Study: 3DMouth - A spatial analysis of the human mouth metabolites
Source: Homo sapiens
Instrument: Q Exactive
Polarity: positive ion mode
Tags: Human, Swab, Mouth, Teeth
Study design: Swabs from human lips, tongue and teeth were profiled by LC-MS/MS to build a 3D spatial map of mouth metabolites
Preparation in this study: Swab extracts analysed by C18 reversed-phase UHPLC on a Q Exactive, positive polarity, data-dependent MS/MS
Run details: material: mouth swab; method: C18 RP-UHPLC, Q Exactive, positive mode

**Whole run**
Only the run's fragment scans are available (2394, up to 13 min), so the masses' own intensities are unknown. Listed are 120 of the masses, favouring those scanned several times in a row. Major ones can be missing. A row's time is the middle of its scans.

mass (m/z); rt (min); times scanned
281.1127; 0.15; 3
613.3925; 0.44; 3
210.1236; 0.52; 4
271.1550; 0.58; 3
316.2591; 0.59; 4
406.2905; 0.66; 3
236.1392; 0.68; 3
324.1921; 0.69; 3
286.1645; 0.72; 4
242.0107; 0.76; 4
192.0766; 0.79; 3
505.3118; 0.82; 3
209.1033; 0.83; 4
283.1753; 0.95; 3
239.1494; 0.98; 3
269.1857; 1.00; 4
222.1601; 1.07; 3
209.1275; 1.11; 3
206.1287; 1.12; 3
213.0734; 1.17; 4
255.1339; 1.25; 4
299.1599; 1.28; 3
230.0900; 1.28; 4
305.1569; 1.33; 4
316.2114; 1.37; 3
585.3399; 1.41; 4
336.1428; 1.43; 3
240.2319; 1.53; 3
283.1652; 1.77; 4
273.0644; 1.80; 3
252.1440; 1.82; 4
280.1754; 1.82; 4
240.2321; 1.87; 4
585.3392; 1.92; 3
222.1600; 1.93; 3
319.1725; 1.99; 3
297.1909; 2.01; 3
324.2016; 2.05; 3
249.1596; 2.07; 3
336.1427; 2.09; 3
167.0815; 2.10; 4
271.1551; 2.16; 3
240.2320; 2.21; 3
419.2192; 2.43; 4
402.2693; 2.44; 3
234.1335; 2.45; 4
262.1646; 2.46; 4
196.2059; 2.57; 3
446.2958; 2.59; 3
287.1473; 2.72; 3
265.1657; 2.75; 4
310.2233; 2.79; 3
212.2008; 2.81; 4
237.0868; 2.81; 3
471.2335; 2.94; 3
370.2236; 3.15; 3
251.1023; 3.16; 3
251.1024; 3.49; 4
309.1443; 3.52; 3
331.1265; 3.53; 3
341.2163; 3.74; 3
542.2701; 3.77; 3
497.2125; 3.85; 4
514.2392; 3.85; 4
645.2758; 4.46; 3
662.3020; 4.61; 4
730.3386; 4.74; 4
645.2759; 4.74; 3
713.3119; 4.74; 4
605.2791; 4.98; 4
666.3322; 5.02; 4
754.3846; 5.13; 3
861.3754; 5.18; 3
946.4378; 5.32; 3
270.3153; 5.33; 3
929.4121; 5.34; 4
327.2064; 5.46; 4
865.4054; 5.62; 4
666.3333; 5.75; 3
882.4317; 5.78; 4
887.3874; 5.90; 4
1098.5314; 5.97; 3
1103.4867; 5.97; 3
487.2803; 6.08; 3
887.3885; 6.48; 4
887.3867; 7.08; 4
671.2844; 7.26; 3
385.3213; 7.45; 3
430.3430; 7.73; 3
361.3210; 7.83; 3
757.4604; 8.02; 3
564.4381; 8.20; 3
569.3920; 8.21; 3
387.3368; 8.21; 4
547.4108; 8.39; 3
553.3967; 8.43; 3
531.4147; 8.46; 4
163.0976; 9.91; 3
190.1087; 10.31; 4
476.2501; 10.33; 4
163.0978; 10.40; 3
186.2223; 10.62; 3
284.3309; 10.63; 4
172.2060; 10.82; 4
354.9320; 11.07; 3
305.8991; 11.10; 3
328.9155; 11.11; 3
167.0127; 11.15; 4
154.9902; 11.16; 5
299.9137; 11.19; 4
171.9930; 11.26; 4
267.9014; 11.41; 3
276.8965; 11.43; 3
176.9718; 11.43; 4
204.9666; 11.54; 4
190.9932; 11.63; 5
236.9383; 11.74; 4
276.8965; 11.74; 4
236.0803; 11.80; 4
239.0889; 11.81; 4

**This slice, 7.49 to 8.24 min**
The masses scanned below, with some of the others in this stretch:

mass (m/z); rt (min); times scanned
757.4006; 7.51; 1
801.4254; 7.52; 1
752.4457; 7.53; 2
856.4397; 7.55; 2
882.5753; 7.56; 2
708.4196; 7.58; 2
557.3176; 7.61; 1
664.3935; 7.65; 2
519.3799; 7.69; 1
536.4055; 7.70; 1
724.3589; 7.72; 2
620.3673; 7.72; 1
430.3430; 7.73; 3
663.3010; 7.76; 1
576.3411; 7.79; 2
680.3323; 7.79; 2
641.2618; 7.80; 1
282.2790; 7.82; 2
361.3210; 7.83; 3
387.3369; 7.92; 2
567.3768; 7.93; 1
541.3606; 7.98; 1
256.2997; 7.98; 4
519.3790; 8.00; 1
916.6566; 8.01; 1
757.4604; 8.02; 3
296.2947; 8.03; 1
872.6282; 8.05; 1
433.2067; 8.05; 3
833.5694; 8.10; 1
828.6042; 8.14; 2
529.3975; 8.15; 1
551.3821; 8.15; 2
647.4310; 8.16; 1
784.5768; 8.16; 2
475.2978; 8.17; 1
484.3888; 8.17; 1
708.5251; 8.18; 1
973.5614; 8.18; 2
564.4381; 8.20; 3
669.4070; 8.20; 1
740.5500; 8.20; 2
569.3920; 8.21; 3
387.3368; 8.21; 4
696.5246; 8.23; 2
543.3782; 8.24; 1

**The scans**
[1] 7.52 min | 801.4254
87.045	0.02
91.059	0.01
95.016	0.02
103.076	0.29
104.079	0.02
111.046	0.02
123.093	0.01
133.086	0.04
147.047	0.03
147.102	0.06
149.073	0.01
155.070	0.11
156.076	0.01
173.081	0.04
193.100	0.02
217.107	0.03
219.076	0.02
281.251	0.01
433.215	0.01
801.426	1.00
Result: By mass alone: 123.093 C7H11N2+, 87.045 C4H7O2+. No confident formula. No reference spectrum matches.

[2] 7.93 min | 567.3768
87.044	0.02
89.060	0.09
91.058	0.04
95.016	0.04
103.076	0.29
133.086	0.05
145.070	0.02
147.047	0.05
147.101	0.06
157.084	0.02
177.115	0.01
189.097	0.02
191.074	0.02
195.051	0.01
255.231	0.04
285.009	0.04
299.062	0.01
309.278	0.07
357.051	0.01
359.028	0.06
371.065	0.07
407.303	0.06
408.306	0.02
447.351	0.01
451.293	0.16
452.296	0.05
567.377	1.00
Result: Ion formula probably C32H52N2NaO5+. This ion alone may not settle the call.
Peak formulas, by exact mass: 567.377 precursor; 451.293 C26H40N2NaO3+; 255.231 C16H31O2+; 157.084 C6H14NaO3+; 147.101 C7H15O3+; 103.076 C5H11O2+; 87.044 C4H7O2+

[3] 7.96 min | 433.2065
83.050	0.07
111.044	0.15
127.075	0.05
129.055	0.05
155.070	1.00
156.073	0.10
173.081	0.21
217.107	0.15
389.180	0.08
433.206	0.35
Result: Tentatively 1,4,7,14,17,20-hexaoxacyclohexacosane-8,13,21,26-tetrone, O=C1CCCCC(=O)OCCOCCOC(=O)CCCCC(=O)OCCOCCO1 (C20H32O10, [M+H]+).
Possible structures for C20H32O10 [M+H]+ (probability): 1,4,7,14,17,20-hexaoxacyclohexacosane-8,13,21,26-tetrone, O=C1CCCCC(=O)OCCOCCOC(=O)CCCCC(=O)OCCOCCO1, p=67%; not listed, p=33%
Peak formulas, by exact mass: 433.206 precursor; 389.180 C18H29O9+ (C2H4O lost); 217.107 C10H17O5+; 129.055 C6H9O3+; 127.075 C7H11O2+; 111.044 C6H7O2+; 83.050 C5H7O+

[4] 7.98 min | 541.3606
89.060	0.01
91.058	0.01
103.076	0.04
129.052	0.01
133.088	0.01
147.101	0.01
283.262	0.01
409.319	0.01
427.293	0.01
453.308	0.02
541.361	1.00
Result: Neutral losses: C5H8O4 to 409.319. By mass alone: 89.060 C4H9O2+. No confident formula. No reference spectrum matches.

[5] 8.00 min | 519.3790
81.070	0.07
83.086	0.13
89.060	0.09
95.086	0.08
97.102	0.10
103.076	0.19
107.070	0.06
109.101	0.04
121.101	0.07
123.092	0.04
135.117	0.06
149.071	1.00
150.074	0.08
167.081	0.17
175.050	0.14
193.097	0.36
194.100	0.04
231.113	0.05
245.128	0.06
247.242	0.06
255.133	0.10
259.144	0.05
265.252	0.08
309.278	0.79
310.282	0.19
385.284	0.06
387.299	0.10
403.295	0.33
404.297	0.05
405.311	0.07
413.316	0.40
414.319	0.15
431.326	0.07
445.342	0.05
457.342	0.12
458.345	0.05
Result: By mass alone: 97.102 C7H13+, 89.060 C4H9O2+, 83.086 C6H11+. Tentative formulas, best first: C30H51N2O5+, score 0.34. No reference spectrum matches.

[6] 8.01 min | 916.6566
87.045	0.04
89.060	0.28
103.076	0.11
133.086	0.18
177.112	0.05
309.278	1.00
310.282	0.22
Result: [M+NH4]+ of C46H90O16; probably CCCCCCCCC=CCCCCCCCC(=O)OCCOCCOCCOCCOCCOCCOCCOCCOCCOCCOCCOCCOCCOCCO or a near isomer.
Peak formulas, by exact mass: 309.278 C20H37O2+; 177.112 C8H17O4+; 133.086 C6H13O3+; 103.076 C5H11O2+; 89.060 C4H9O2+; 87.045 C4H7O2+

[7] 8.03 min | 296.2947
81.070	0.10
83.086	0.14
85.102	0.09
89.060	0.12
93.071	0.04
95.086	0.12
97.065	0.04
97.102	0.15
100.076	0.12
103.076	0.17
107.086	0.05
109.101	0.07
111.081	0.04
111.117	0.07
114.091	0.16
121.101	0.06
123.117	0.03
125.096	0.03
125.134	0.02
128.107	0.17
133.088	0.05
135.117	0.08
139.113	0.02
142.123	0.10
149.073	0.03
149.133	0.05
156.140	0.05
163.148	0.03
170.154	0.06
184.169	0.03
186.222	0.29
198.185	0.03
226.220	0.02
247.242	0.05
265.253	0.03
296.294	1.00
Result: Ion C19H38NO+, likely [M+H]+ of C19H37NO; structure open.
Peak formulas, by exact mass: 296.294 precursor; 265.253 C18H33O+ (CH5N lost); 247.242 C18H31+; 226.220 C14H28NO+ (C5H10 lost); 198.185 C12H24NO+ (C7H14 lost); 186.222 C12H28N+; 184.169 C11H22NO+; 170.154 C10H20NO+; 156.140 C9H18NO+; 149.133 C11H17+; 142.123 C8H16NO+; 139.113 C9H15O+; 135.117 C10H15+; 128.107 C7H14NO+; 125.134 C9H17+; 125.096 C8H13O+; 123.117 C9H15+; 121.101 C9H13+; 114.091 C6H12NO+; 111.117 C8H15+; 111.081 C7H11O+; 109.101 C8H13+; 107.086 C8H11+; 100.076 C5H10NO+; 97.102 C7H13+; 97.065 C6H9O+; 95.086 C7H11+; 93.071 C7H9+; 85.102 C6H13+; 83.086 C6H11+; 81.070 C6H9+

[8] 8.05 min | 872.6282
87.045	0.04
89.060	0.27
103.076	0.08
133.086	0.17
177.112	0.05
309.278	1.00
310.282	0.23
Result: Ion C44H90NO15+, likely [M+NH4]+ of C44H86O15; structure open.
Possible structures for C44H86O15 [M+NH4]+ (probability): CCCCCCCCC=CCCCCCCCC(=O)OCCOCCOCCOCCOCCOCCOCCOCCOCCOCCOCCOCCOCCO (in silico), p=21%; not listed, p=79%
Peak formulas, by exact mass: 309.278 C20H37O2+; 177.112 C8H17O4+; 133.086 C6H13O3+; 103.076 C5H11O2+; 89.060 C4H9O2+; 87.045 C4H7O2+

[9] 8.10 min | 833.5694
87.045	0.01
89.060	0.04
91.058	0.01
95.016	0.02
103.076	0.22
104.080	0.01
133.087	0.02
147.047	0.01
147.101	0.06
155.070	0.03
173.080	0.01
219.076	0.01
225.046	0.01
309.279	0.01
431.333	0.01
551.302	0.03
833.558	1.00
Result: [M+Na]+ of C42H82O14; a weak lead is CCCCCCCCC=CCCCCCCCC(=O)OCCOCCOCCOCCOCCOCCOCCOCCOCCOCCOCCOCCO or something close to it. This ion alone may not settle the call.
Peak formulas, by exact mass: 833.558 precursor; 147.101 C7H15O3+; 133.087 C6H13O3+; 103.076 C5H11O2+; 89.060 C4H9O2+; 87.045 C4H7O2+

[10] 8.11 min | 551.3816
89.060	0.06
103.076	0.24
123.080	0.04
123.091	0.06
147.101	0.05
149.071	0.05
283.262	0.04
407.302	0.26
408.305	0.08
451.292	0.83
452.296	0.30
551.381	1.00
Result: Ion formula probably C32H52N2NaO4+. This ion alone may not settle the call.
Peak formulas, by exact mass: 551.381 precursor; 451.292 C26H40N2NaO3+; 283.262 C18H35O2+; 149.071 C8H9N2O+; 147.101 C7H15O3+; 103.076 C5H11O2+

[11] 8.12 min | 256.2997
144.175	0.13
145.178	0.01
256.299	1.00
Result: The ion is C17H38N+. Likely class: Organonitrogen compounds.
Peak formulas, by exact mass: 256.299 precursor; 144.175 C9H22N+

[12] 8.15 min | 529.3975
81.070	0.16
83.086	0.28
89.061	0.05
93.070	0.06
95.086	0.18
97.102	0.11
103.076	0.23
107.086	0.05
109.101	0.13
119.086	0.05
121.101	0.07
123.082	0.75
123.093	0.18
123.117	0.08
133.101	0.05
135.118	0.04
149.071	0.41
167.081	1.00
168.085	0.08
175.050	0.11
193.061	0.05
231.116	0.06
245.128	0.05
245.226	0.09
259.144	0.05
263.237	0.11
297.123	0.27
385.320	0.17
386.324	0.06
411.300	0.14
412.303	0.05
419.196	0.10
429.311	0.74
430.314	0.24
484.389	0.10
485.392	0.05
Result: Ion formula probably C32H53N2O4+.
Peak formulas, by exact mass: 429.311 C26H41N2O3+; 411.300 C26H39N2O2+; 385.320 C25H41N2O+; 259.144 C15H19N2O2+; 245.128 C14H17N2O2+; 231.116 C18H15+; 193.061 C9H9N2O3+; 175.050 C9H7N2O2+; 167.081 C8H11N2O2+; 149.071 C8H9N2O+; 135.118 C10H15+; 133.101 C10H13+; 123.117 C9H15+; 123.093 C7H11N2+; 123.082 C8H11O+; 121.101 C9H13+; 119.086 C9H11+; 109.101 C8H13+; 107.086 C8H11+; 103.076 C5H11O2+; 97.102 C7H13+; 95.086 C7H11+; 93.070 C7H9+; 83.086 C6H11+; 81.070 C6H9+

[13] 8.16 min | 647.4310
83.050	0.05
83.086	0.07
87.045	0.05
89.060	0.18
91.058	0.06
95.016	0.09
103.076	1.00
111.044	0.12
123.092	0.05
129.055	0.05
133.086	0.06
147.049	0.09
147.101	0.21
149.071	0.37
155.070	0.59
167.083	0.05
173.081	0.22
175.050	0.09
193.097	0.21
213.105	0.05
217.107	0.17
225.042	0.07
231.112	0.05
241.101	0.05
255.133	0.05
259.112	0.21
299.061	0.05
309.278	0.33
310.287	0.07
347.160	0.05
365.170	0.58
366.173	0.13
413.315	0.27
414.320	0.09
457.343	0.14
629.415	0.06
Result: By mass alone: 89.060 C4H9O2+, 83.086 C6H11+. No confident formula. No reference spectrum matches.

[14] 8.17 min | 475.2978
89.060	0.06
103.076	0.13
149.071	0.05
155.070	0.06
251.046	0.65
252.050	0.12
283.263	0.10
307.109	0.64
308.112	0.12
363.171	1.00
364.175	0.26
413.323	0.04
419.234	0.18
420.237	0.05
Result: Ion C28H44O4P+, likely [M+H]+ of C28H43O4P; structure open. Likely class: Organic phosphoric acids and derivatives.
Peak formulas, by exact mass: 419.234 C24H36O4P+ (C4H8 lost); 363.171 C20H28O4P+; 307.109 C16H20O4P+; 251.046 C12H12O4P+

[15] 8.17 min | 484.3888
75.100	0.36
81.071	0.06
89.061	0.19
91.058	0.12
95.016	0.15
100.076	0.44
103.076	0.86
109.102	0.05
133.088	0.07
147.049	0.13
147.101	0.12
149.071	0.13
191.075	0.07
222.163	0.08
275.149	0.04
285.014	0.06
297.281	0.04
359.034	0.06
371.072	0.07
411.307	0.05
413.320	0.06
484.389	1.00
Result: By mass alone: 109.102 C8H13+, 89.061 C4H9O2+, 81.071 C6H9+. No confident formula. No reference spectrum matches.

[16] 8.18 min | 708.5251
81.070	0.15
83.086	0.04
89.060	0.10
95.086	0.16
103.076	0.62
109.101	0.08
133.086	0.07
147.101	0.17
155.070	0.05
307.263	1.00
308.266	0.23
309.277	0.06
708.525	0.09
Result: Ion C37H74NO11+, likely [M+NH4]+ of C37H70O11; structure open.
Possible structures for C37H70O11 [M+NH4]+ (probability): CCCCCC=CCC=CCCCCCCCC(=O)OCCOCCOCCOCCOCCOCCOCCOCCOCCOC (in silico), p=14%; not listed, p=86%
Peak formulas, by exact mass: 708.525 precursor; 309.277 C20H37O2+; 307.263 C20H35O2+; 147.101 C7H15O3+; 109.101 C8H13+; 103.076 C5H11O2+; 95.086 C7H11+; 83.086 C6H11+; 81.070 C6H9+

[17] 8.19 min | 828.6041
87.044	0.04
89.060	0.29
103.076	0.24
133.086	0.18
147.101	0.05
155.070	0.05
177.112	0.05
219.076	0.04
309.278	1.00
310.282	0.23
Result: [M+NH4]+ of C42H82O14; a weak lead is CCCCCCCCC=CCCCCCCCC(=O)OCCOCCOCCOCCOCCOCCOCCOCCOCCOCCOCCOCCO or something close to it.
Peak formulas, by exact mass: 309.278 C20H37O2+; 177.112 C8H17O4+; 147.101 C7H15O3+; 133.086 C6H13O3+; 103.076 C5H11O2+; 89.060 C4H9O2+; 87.044 C4H7O2+

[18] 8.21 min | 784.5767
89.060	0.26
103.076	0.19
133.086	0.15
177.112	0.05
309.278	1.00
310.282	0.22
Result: Ion C40H82NO13+, likely [M+NH4]+ of C40H78O13; structure open.
Possible structures for C40H78O13 [M+NH4]+ (probability): CCCCCCCCC=CCCCCCCCC(=O)OCCOCCOCCOCCOCCOCCOCCOCCOCCOCCOCCO (in silico), p=11%; not listed, p=89%
Peak formulas, by exact mass: 309.278 C20H37O2+; 177.112 C8H17O4+; 133.086 C6H13O3+; 103.076 C5H11O2+; 89.060 C4H9O2+

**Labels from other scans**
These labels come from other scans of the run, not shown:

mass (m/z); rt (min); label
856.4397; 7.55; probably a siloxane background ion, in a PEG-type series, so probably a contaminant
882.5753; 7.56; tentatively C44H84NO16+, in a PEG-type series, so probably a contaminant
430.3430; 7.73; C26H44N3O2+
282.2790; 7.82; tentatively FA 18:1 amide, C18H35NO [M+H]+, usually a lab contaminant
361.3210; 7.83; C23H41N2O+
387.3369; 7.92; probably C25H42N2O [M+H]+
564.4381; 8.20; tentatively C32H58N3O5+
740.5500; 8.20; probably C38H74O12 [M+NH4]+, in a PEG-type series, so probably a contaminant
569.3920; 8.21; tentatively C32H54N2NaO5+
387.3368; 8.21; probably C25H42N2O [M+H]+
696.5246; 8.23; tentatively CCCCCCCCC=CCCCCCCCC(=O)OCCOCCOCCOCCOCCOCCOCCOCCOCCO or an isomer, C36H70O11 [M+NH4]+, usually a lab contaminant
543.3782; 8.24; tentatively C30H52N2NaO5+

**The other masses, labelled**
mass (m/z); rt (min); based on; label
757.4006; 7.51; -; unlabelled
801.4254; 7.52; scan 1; unlabelled
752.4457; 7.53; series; likely an ethoxylated polymer, in a series with steps of C2H4O
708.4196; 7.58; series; likely an ethoxylated polymer, in a series with steps of C2H4O
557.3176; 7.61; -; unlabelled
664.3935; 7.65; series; likely an ethoxylated polymer, in a series with steps of C2H4O
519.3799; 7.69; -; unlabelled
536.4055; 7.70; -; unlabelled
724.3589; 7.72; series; likely an ethoxylated polymer, in a series with steps of C2H4O
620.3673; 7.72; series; likely an ethoxylated polymer, in a series with steps of C2H4O
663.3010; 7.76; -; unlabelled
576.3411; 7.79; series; likely an ethoxylated polymer, in a series with steps of C2H4O
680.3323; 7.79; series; likely an ethoxylated polymer, in a series with steps of C2H4O
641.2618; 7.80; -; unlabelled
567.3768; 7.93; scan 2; tentatively C32H52N2NaO5+
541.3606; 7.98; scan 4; unlabelled
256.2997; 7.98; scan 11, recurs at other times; C17H38N+ (perhaps background, or a peak's tail)
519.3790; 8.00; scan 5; unlabelled
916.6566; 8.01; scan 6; likely CCCCCCCCC=CCCCCCCCC(=O)OCCOCCOCCOCCOCCOCCOCCOCCOCCOCCOCCOCCOCCOCCO or an isomer, C46H90O16 [M+NH4]+, usually a lab contaminant
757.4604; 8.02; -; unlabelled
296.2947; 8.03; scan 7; probably C19H37NO [M+H]+
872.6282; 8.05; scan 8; probably C44H86O15 [M+NH4]+, in a PEG-type series, so probably a contaminant
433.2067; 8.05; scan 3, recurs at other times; tentatively 1,4,7,14,17,20-hexaoxacyclohexacosane-8,13,21,26-tetrone, C20H32O10 [M+H]+, usually a lab contaminant (perhaps background, or a peak's tail)
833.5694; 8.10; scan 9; tentatively CCCCCCCCC=CCCCCCCCC(=O)OCCOCCOCCOCCOCCOCCOCCOCCOCCOCCOCCOCCO or an isomer, C42H82O14 [M+Na]+, usually a lab contaminant
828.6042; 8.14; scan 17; tentatively CCCCCCCCC=CCCCCCCCC(=O)OCCOCCOCCOCCOCCOCCOCCOCCOCCOCCOCCOCCO or an isomer, C42H82O14 [M+NH4]+, usually a lab contaminant
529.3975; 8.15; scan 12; tentatively C32H53N2O4+
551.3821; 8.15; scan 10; tentatively C32H52N2NaO4+
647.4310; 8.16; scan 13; unlabelled
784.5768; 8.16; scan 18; probably C40H78O13 [M+NH4]+, in a PEG-type series, so probably a contaminant
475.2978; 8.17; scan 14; probably C28H43O4P [M+H]+
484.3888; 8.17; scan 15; unlabelled
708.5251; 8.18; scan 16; probably C37H70O11 [M+NH4]+
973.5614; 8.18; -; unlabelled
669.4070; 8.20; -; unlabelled